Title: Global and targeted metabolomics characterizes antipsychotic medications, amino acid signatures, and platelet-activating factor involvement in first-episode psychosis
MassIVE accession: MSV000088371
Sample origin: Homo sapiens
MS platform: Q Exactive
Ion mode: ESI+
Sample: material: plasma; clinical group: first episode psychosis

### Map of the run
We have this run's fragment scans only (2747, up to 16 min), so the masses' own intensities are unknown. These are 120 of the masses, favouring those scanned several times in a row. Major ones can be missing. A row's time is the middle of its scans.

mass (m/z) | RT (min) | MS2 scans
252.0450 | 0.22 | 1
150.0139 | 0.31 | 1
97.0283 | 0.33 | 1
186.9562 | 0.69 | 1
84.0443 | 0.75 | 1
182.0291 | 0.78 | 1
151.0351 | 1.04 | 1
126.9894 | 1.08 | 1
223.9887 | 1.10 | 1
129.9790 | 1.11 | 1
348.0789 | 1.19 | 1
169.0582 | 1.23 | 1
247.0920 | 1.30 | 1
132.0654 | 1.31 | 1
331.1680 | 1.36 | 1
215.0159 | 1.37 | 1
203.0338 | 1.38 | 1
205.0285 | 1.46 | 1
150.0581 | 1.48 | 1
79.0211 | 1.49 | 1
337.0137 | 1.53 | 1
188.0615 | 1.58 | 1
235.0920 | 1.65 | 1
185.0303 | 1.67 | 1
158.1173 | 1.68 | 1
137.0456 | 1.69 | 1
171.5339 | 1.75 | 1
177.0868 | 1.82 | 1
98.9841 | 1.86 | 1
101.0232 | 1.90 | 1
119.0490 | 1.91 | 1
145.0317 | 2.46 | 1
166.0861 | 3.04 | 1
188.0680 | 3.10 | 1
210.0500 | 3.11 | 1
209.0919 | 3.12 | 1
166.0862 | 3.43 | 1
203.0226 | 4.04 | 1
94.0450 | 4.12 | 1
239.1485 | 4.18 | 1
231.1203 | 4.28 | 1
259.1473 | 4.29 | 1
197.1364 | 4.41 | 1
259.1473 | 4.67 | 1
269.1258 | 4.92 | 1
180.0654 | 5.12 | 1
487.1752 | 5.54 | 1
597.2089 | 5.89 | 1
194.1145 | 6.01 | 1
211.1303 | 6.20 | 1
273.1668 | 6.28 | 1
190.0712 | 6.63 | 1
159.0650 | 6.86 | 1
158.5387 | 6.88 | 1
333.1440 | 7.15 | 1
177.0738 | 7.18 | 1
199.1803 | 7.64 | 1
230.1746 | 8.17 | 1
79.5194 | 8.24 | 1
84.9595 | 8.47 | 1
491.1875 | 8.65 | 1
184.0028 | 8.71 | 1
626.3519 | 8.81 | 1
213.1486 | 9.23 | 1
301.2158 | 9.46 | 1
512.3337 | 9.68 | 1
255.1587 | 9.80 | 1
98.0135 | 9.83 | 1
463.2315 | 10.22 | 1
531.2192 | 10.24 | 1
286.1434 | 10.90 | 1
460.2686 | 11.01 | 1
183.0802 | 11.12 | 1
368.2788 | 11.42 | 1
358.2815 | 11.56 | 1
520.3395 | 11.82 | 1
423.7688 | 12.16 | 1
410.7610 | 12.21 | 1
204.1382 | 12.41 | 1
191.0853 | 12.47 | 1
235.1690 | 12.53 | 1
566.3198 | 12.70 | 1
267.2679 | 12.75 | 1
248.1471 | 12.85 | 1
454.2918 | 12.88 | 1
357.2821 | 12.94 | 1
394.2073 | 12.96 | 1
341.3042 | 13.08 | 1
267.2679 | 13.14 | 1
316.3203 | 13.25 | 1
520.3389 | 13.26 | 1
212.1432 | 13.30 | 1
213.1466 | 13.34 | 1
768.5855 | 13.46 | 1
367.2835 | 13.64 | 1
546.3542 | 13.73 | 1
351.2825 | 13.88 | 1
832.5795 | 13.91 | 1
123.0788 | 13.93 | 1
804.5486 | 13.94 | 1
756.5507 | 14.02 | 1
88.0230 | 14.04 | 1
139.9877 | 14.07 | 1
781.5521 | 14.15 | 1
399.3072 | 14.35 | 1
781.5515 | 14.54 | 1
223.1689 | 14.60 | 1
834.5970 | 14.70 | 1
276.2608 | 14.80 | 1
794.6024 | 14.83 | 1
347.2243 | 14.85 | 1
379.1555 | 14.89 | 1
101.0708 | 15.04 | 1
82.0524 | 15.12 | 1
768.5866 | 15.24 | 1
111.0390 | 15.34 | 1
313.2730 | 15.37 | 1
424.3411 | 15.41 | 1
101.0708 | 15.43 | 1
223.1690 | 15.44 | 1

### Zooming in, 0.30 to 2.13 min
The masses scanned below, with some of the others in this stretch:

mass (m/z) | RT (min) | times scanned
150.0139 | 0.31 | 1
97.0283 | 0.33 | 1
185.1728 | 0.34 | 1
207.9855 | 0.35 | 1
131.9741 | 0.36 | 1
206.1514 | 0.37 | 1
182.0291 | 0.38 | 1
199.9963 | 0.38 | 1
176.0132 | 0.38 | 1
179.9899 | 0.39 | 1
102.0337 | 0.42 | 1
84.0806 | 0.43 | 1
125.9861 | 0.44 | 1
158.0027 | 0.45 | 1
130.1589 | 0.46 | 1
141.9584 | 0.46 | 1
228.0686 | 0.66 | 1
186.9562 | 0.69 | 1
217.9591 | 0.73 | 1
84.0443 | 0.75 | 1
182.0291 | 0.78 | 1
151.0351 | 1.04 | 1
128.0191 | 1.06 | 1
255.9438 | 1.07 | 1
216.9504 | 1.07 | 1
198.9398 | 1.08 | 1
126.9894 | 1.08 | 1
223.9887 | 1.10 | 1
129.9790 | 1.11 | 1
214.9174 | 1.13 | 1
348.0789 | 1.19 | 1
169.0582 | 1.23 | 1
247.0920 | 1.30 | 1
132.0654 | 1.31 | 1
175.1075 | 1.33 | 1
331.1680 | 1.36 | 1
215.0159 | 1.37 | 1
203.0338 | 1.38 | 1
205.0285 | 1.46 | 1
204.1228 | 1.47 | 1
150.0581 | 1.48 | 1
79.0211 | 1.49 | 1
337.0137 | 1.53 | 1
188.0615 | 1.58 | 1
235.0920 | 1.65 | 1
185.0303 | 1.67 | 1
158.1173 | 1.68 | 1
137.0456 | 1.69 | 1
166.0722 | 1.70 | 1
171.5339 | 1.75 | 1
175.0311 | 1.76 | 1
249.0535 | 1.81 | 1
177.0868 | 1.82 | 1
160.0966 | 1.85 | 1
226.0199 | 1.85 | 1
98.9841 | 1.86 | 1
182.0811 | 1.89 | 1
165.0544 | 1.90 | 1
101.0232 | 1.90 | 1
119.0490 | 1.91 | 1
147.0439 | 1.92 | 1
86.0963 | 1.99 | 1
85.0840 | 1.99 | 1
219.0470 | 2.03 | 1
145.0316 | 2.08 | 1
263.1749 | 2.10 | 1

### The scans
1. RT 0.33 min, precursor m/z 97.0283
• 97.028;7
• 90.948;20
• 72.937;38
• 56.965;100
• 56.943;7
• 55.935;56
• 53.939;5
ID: Reads as inorganic or metal-containing ion. Estimated probability 0.80.

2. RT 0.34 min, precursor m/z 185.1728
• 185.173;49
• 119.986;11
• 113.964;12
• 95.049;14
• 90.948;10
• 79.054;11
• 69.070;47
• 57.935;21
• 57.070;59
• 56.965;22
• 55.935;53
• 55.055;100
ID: Ion formula C11H22NO+; adduct and structure open. The selected precursor is its M+1 isotope peak. Estimated probability 0.95.

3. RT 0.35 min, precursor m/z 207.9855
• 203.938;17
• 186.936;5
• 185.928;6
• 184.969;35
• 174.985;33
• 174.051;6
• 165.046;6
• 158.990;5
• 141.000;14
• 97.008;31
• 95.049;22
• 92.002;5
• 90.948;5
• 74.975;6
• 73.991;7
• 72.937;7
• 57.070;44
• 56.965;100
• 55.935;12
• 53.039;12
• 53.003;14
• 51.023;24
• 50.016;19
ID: No annotation.

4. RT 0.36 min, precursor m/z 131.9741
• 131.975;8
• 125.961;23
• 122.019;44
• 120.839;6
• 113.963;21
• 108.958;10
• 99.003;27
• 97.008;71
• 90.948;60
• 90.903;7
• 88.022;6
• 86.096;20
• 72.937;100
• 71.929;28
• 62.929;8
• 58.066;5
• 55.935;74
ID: Reads as inorganic or metal-containing ion. Estimated probability 0.80.

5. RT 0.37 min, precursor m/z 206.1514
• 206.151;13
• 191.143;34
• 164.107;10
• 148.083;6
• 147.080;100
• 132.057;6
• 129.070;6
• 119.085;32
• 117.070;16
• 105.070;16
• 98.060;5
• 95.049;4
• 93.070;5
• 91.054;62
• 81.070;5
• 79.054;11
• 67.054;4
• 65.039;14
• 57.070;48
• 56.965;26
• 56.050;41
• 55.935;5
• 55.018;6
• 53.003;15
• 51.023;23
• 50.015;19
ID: Best ion formula, uncertain: C11H21NNaO+. Another ion of the same compound would help confirm this. Estimated probability 0.79.
Assigned peaks:
m/z 206.151 C11H21NNaO+ (precursor)
m/z 119.085 C9H11+
m/z 105.070 C8H9+
m/z 98.060 C5H8NO+
m/z 95.049 C6H7O+
m/z 93.070 C7H9+
m/z 91.054 C7H7+
m/z 81.070 C6H9+
m/z 79.054 C6H7+
m/z 67.054 C5H7+
m/z 65.039 C5H5+
m/z 57.070 C4H9+
m/z 56.050 C3H6N+
m/z 55.018 C3H3O+
m/z 53.003 C3HO+
m/z 51.023 C4H3+
m/z 50.015 C4H2+•

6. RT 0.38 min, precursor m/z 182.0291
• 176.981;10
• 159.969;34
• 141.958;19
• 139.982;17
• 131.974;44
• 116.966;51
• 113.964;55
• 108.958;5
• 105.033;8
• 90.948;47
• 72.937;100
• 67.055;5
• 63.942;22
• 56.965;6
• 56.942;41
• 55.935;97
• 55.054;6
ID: Reads as inorganic or metal-containing ion. Estimated probability 0.80.

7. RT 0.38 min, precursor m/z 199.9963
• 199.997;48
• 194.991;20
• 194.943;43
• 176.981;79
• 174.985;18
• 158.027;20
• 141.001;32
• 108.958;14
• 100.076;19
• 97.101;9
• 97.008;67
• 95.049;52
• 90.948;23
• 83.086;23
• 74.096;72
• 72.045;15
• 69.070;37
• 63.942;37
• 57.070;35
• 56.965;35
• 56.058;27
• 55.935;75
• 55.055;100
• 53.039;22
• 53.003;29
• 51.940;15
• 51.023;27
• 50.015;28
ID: Unknown.

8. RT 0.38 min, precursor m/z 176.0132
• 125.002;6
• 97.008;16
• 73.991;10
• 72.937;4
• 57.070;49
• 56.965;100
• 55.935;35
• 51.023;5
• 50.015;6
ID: Low-mass fragments fit 51.023 C4H3+.

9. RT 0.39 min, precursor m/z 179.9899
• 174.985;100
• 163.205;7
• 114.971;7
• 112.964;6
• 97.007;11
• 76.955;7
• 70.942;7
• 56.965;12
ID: Reads as inorganic or metal-containing ion. Estimated probability 0.80.

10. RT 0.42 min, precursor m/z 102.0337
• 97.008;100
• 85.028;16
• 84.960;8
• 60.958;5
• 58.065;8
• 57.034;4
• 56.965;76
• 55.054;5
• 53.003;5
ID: Unknown.

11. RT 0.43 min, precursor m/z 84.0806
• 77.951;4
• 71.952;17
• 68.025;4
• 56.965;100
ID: Ion formula C5H10N+; adduct and structure open. A better scan would help confirm this. Much of the strong signal is not assigned to this ion.

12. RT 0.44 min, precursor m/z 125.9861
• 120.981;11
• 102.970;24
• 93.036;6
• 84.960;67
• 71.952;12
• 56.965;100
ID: Reads as inorganic or metal-containing ion. Estimated probability 0.80.

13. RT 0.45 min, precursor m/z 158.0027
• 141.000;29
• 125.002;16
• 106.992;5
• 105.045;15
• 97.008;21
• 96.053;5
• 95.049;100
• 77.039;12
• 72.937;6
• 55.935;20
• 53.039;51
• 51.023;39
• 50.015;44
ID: Low-mass fragments fit 53.039 C4H5+, 51.023 C4H3+.

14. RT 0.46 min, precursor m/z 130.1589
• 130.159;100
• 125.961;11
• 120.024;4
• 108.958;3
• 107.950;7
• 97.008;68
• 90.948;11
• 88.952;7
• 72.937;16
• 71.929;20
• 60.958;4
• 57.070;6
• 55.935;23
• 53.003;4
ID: Best ion formula, uncertain: C8H20N+. This spectrum alone may not be enough to confirm it. Much of the strong signal is not assigned to this ion.

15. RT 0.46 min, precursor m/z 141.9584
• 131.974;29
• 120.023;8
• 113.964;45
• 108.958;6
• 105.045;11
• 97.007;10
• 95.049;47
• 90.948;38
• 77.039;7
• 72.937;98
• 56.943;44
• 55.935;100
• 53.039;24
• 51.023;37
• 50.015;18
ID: Likely iron adduct ion: FeC3H4NO2+. Estimated probability 0.97.

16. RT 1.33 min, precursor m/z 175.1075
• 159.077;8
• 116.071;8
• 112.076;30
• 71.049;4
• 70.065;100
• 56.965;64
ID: Likely formula C7H14N2O3 ([M+H]+, ion C7H15N2O3+). Estimated probability 0.95. Likely class: Carboxylic acids and derivatives.
Assigned peaks:
m/z 159.077 C6H11N2O3+ (CH4 lost)
m/z 116.071 C5H10NO2+ (C2H5NO lost)
m/z 112.076 C6H10NO+ (CH5NO2 lost)
m/z 71.049 C4H7O+
m/z 70.065 C4H8N+

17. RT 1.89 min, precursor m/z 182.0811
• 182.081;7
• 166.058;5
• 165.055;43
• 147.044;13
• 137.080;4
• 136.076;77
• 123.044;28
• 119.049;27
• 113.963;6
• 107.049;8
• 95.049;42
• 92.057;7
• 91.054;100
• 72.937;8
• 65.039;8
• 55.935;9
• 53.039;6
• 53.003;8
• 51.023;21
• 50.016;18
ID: C9H11NO3, [M+H]+: Tyrosine or an isomer (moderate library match). NC(Cc1ccc(O)cc1)C(=O)O. Compound class: Organic acids and derivatives > Carboxylic acids and derivatives.
Assigned peaks:
m/z 182.081 C9H12NO3+ (precursor)
m/z 165.055 C9H9O3+ (NH3 lost)
m/z 147.044 C9H7O2+ (H2O + NH3 lost)
m/z 136.076 C8H10NO+ (CH2O2 lost)
m/z 123.044 C7H7O2+ (C2H5NO lost)
m/z 119.049 C8H7O+ (CH5NO2 lost)
m/z 107.049 C7H7O+ (C2H5NO2 lost)
m/z 95.049 C6H7O+ (C3H5NO2 lost)
m/z 91.054 C7H7+ (C2H5NO3 lost)
m/z 65.039 C5H5+

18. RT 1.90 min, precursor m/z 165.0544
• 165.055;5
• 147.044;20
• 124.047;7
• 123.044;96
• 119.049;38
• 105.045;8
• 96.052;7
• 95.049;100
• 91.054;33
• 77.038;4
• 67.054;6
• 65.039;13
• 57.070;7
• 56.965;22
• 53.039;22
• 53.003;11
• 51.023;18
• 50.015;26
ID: Appears at about the same time as scan 17, and together they fit one molecule, C9H11NO3, as [M+H]+ there and [M+H-NH3]+ here. That would make the ion C9H9O3+.
Assigned peaks:
m/z 165.055 C9H9O3+ (precursor)
m/z 147.044 C9H7O2+ (H2O lost)
m/z 123.044 C7H7O2+ (C2H2O lost)
m/z 119.049 C8H7O+ (CH2O2 lost)
m/z 95.049 C6H7O+ (C3H2O2 lost)
m/z 91.054 C7H7+ (C2H2O3 lost)
m/z 77.038 C6H5+ (C3H4O3 lost)
m/z 67.054 C5H7+ (C4H2O3 lost)
m/z 65.039 C5H5+
m/z 53.039 C4H5+
m/z 53.003 C3HO+
m/z 51.023 C4H3+
m/z 50.015 C4H2+•

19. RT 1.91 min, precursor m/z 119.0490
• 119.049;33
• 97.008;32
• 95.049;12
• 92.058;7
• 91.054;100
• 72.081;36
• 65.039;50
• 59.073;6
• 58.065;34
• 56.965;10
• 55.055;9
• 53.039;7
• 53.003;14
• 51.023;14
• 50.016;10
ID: Ion formula C8H7O+; adduct and structure open. Possibly formed in the source. Estimated probability 1.00.
Assigned peaks:
m/z 119.049 C8H7O+ (precursor)
m/z 91.054 C7H7+ (CO lost)
m/z 65.039 C5H5+ (C3H2O lost)
m/z 53.039 C4H5+ (C4H2O lost)
m/z 53.003 C3HO+ (C5H6 lost)
m/z 51.023 C4H3+ (C4H4O lost)
m/z 50.016 C4H2+•

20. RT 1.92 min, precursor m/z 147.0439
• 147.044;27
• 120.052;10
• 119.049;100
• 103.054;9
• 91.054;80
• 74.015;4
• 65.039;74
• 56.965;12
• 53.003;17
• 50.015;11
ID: Ion formula C9H7O2+; adduct and structure open. Estimated probability 1.00.
Assigned peaks:
m/z 147.044 C9H7O2+ (precursor)
m/z 119.049 C8H7O+ (CO lost)
m/z 103.054 C8H7+ (CO2 lost)
m/z 91.054 C7H7+ (C2O2 lost)
m/z 65.039 C5H5+ (C4H2O2 lost)
m/z 53.003 C3HO+ (C6H6O lost)
m/z 50.015 C4H2+•

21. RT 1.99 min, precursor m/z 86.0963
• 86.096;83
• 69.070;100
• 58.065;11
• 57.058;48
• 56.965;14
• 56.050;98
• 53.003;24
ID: Ion formula C5H12N+; adduct and structure open. Estimated probability 1.00.
Assigned peaks:
m/z 86.096 C5H12N+ (precursor)
m/z 69.070 C5H9+ (NH3 lost)
m/z 58.065 C3H8N+ (C2H4 lost)
m/z 56.050 C3H6N+ (C2H6 lost)

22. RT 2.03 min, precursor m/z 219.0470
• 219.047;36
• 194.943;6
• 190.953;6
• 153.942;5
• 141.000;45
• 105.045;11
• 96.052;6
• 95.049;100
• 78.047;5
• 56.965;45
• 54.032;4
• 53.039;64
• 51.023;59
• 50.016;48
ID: Ion formula C12H11O2S+; adduct and structure open. Estimated probability 1.00. Likely class: Benzene and substituted derivatives.
Assigned peaks:
m/z 219.047 C12H11O2S+ (precursor)
m/z 141.000 C6H5O2S+ (C6H6 lost)
m/z 95.049 C6H7O+
m/z 53.039 C4H5+
m/z 51.023 C4H3+
m/z 50.016 C4H2+•

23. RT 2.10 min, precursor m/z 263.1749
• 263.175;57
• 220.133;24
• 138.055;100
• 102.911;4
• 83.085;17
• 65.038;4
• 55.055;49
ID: Best ion formula, uncertain: C15H23N2O2+. Estimated probability 0.61.
Assigned peaks:
m/z 263.175 C15H23N2O2+ (precursor)
m/z 220.133 C13H18NO2+ (C2H5N lost)
m/z 138.055 C7H8NO2+
m/z 83.085 C6H11+
m/z 65.038 C5H5+
m/z 55.055 C4H7+

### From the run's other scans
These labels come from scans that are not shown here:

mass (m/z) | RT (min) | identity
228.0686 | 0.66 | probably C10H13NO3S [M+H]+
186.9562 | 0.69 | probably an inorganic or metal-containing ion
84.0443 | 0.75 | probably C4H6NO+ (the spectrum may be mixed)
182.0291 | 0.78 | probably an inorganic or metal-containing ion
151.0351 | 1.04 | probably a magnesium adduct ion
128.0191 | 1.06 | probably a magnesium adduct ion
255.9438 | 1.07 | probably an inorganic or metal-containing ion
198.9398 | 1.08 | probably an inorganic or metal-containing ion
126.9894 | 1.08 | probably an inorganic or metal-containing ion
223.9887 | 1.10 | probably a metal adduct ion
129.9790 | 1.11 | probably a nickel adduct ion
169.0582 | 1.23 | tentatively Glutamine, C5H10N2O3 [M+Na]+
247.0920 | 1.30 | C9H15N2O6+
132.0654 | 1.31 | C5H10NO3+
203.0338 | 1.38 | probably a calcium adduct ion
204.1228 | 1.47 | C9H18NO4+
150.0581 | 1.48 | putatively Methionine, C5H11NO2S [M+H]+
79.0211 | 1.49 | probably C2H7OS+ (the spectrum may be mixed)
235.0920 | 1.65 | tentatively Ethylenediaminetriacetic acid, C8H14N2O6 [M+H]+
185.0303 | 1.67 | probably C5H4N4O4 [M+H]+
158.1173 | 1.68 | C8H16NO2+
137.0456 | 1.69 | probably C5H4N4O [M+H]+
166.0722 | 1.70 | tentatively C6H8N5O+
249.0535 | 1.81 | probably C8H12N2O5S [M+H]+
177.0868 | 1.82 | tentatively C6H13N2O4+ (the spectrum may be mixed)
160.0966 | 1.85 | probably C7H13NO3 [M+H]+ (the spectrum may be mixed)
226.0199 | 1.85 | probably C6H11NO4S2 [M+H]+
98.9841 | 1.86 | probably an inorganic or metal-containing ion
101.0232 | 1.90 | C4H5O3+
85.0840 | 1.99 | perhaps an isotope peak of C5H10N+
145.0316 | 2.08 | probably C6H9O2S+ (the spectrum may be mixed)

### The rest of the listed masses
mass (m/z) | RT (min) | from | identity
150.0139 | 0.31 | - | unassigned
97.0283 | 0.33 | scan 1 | probably an inorganic or metal-containing ion
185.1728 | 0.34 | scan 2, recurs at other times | perhaps an isotope peak of C11H22NO+ (perhaps background, or a peak's tail)
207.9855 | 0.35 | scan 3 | unassigned
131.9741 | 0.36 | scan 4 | probably an inorganic or metal-containing ion
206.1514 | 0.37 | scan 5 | tentatively C11H21NNaO+
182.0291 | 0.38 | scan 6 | probably an inorganic or metal-containing ion
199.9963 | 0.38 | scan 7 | unassigned
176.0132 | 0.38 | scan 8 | unassigned
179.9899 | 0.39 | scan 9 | probably an inorganic or metal-containing ion
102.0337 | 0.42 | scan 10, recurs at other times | unassigned (perhaps background, or a peak's tail)
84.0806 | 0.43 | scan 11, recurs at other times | probably C5H10N+ (the spectrum may be mixed) (perhaps background, or a peak's tail)
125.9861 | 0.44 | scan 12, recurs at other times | probably an inorganic or metal-containing ion (perhaps background, or a peak's tail)
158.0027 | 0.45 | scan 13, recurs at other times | unassigned (perhaps background, or a peak's tail)
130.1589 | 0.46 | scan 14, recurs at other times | tentatively C8H20N+ (the spectrum may be mixed) (perhaps background, or a peak's tail)
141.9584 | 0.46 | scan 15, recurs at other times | probably an iron adduct ion (perhaps background, or a peak's tail)
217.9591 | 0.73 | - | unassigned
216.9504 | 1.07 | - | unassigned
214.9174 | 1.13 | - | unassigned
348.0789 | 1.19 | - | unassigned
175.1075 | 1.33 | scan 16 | probably C7H14N2O3 [M+H]+
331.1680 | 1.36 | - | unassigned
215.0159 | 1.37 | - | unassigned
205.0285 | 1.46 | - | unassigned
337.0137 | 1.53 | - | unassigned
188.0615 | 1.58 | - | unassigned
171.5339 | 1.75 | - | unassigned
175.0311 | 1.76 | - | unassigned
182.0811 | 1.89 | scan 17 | tentatively Tyrosine or an isomer, C9H11NO3 [M+H]+
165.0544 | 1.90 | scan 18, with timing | probably [M+H-NH3]+ of the molecule that gives 182.0811 (tentatively Tyrosine or an isomer)
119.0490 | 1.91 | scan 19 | C8H7O+
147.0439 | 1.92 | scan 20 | C9H7O2+
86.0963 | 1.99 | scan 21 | C5H12N+
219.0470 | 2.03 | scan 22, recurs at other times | C12H11O2S+ (perhaps background, or a peak's tail)
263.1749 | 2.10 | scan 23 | tentatively C15H23N2O2+

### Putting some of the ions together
- At 1.89 min, 2 masses probably come from one molecule, tentatively Tyrosine or an isomer (C9H11NO3): 182.0811 [M+H]+ and 165.0544 [M+H-NH3]+.